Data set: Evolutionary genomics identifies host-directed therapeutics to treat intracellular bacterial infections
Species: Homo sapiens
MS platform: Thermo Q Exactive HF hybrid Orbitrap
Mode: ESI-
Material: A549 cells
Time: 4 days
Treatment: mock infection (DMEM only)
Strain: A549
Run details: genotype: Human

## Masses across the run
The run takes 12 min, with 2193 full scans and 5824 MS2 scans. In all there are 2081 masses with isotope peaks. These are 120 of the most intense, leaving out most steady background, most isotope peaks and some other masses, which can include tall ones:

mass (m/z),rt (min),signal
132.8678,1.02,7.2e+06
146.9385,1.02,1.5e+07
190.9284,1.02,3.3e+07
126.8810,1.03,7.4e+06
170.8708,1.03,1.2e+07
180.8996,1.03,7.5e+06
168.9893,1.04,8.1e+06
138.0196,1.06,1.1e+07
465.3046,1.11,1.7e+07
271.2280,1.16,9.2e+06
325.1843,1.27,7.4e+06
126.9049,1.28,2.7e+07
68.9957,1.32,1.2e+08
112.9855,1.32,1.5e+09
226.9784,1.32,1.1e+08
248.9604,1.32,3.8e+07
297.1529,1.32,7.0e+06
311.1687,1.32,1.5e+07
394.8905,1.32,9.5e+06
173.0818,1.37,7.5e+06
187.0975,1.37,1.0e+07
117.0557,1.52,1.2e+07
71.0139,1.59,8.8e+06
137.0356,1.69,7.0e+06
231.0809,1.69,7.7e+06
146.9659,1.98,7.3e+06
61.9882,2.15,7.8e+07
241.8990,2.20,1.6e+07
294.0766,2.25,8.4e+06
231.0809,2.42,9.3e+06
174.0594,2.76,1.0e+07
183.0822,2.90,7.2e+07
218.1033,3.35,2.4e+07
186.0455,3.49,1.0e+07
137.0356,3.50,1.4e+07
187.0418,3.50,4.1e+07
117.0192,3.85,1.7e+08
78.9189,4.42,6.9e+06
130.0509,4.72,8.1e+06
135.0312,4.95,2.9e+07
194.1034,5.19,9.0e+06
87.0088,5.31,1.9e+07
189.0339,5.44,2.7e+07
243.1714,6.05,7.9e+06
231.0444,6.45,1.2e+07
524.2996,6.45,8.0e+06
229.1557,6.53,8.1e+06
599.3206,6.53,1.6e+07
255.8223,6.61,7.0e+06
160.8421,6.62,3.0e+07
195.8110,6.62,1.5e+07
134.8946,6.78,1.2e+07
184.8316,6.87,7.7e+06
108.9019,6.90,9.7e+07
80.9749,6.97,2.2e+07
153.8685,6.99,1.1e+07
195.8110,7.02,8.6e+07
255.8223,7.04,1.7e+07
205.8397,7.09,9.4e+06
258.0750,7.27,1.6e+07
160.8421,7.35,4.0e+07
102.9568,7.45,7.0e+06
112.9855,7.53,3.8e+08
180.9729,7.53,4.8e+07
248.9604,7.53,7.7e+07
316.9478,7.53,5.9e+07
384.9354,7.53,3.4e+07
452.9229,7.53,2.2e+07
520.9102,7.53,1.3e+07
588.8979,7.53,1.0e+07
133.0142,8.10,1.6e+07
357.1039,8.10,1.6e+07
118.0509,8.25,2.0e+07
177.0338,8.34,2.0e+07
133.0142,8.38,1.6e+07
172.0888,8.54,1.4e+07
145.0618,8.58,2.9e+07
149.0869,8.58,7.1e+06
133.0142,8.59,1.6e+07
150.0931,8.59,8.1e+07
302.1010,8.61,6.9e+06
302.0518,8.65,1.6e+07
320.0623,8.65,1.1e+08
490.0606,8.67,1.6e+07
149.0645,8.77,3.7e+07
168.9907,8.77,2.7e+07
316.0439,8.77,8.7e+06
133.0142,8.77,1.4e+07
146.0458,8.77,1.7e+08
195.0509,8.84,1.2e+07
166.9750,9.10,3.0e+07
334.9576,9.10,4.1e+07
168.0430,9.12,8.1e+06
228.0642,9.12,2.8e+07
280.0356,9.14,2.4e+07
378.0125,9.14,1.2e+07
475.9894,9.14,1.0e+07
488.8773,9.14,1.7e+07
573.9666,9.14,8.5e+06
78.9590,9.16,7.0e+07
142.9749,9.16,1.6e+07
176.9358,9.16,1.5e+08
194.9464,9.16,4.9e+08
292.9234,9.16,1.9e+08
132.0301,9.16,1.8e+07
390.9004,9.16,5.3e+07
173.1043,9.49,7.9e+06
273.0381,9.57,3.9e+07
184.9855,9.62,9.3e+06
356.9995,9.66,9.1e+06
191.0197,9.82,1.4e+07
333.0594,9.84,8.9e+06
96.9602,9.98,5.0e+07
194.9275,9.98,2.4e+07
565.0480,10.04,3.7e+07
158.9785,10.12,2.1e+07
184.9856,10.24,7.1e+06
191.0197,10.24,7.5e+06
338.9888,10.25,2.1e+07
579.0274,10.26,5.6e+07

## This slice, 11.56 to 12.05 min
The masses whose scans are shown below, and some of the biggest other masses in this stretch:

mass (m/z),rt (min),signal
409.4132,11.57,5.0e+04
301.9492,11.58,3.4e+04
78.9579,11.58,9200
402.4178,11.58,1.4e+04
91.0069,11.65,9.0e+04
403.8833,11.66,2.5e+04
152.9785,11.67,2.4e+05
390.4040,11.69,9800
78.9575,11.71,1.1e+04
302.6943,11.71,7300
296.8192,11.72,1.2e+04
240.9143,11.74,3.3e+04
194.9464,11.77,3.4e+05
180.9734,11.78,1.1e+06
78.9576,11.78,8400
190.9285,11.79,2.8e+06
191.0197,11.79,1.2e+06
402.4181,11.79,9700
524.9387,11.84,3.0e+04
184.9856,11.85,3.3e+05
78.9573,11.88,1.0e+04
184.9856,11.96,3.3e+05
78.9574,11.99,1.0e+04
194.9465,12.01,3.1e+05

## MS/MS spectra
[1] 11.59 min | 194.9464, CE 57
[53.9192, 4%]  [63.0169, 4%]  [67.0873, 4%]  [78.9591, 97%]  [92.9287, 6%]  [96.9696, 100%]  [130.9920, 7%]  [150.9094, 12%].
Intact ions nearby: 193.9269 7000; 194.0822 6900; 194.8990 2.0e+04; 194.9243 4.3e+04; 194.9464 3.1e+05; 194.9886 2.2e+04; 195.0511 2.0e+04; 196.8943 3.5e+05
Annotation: Likely inorganic or metal-containing ion.

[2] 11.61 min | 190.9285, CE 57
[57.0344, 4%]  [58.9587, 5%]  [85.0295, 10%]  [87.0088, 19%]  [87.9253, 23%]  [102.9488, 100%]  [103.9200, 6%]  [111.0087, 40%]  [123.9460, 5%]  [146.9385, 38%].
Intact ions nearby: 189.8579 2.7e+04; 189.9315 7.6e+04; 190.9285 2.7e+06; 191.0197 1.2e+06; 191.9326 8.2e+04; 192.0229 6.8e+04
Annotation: Likely inorganic or metal-containing ion.

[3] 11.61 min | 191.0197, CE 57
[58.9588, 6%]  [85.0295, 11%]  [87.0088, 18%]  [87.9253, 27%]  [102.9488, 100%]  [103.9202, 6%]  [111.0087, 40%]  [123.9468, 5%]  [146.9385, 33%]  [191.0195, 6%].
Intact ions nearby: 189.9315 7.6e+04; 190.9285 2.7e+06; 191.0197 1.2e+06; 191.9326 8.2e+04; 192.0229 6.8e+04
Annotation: Composition C6H7O7-; not identified further. Much of the strong signal is not assigned to this ion. The spectrum may be mixed.

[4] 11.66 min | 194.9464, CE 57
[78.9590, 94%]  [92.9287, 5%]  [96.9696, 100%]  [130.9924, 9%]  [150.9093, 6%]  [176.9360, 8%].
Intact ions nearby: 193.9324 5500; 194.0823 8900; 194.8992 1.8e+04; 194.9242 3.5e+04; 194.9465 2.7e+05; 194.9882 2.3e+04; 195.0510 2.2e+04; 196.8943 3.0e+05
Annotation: Likely inorganic or metal-containing ion.

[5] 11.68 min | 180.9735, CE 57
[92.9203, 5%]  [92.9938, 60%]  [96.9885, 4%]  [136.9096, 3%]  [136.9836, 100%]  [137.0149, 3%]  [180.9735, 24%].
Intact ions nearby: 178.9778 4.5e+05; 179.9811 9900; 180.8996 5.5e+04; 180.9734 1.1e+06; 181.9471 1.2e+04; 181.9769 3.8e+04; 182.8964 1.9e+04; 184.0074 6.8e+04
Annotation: Likely inorganic or metal-containing ion.

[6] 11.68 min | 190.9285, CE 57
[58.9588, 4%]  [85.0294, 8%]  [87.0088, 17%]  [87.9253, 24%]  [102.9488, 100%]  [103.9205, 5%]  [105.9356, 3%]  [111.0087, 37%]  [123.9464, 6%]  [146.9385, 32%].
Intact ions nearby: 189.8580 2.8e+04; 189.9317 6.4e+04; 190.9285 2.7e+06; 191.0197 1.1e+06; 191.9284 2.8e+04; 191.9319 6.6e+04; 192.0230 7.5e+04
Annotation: Likely inorganic or metal-containing ion.

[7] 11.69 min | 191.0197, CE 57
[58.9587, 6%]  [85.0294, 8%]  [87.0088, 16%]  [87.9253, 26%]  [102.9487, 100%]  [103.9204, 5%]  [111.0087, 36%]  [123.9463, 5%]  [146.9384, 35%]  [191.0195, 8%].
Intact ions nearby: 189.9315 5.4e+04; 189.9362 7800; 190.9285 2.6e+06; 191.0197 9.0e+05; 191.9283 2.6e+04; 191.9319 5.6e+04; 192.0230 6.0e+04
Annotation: Composition C6H7O7-; not identified further. Much of the strong signal is not assigned to this ion. The spectrum may be mixed.

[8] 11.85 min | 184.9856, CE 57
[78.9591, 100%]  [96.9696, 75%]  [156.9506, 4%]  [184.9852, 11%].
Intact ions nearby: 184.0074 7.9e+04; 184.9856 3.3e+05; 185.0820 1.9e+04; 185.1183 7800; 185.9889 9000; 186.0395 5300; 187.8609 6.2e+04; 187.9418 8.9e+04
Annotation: Likely formula C3H7O7P ([M-H]-, ion C3H6O7P-).
Assigned peaks: 184.9852 = precursor; 96.9696 = H2O4P- (C3H4O3 lost); 78.9591 = O3P- (C3H6O4 lost)

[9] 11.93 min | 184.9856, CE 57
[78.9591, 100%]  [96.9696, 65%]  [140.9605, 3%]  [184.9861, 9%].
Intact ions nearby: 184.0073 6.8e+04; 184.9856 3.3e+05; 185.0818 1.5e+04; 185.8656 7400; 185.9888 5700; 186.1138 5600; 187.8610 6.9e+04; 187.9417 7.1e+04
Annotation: Likely formula C3H7O7P ([M-H]-, ion C3H6O7P-).
Assigned peaks: 184.9861 = precursor; 96.9696 = H2O4P- (C3H4O3 lost); 78.9591 = O3P- (C3H6O4 lost)

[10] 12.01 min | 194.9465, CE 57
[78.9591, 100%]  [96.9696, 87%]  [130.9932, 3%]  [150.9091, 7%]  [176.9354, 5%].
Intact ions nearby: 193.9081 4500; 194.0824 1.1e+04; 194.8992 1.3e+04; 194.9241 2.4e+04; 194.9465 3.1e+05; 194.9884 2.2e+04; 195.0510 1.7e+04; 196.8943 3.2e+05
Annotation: Likely inorganic or metal-containing ion.

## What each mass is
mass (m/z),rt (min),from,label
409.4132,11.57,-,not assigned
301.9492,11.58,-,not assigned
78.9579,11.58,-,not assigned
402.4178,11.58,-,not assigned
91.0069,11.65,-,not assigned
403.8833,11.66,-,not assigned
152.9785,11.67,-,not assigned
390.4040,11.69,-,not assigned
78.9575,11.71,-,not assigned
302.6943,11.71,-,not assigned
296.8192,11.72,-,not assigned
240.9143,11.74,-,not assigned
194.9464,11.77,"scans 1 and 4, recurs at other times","probably an inorganic or metal-containing ion (perhaps background, or a peak's tail)"
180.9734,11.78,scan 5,probably an inorganic or metal-containing ion
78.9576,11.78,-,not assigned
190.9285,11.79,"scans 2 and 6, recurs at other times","probably an inorganic or metal-containing ion (perhaps background, or a peak's tail)"
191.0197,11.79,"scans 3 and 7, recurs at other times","probably C6H7O7- (the spectrum may be mixed) (perhaps background, or a peak's tail)"
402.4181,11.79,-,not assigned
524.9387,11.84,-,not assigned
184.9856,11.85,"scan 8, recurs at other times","probably C3H7O7P [M-H]- (perhaps background, or a peak's tail)"
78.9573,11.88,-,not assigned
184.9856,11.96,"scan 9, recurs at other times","probably C3H7O7P [M-H]- (perhaps background, or a peak's tail)"
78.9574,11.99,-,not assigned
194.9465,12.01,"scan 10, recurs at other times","probably an inorganic or metal-containing ion (perhaps background, or a peak's tail)"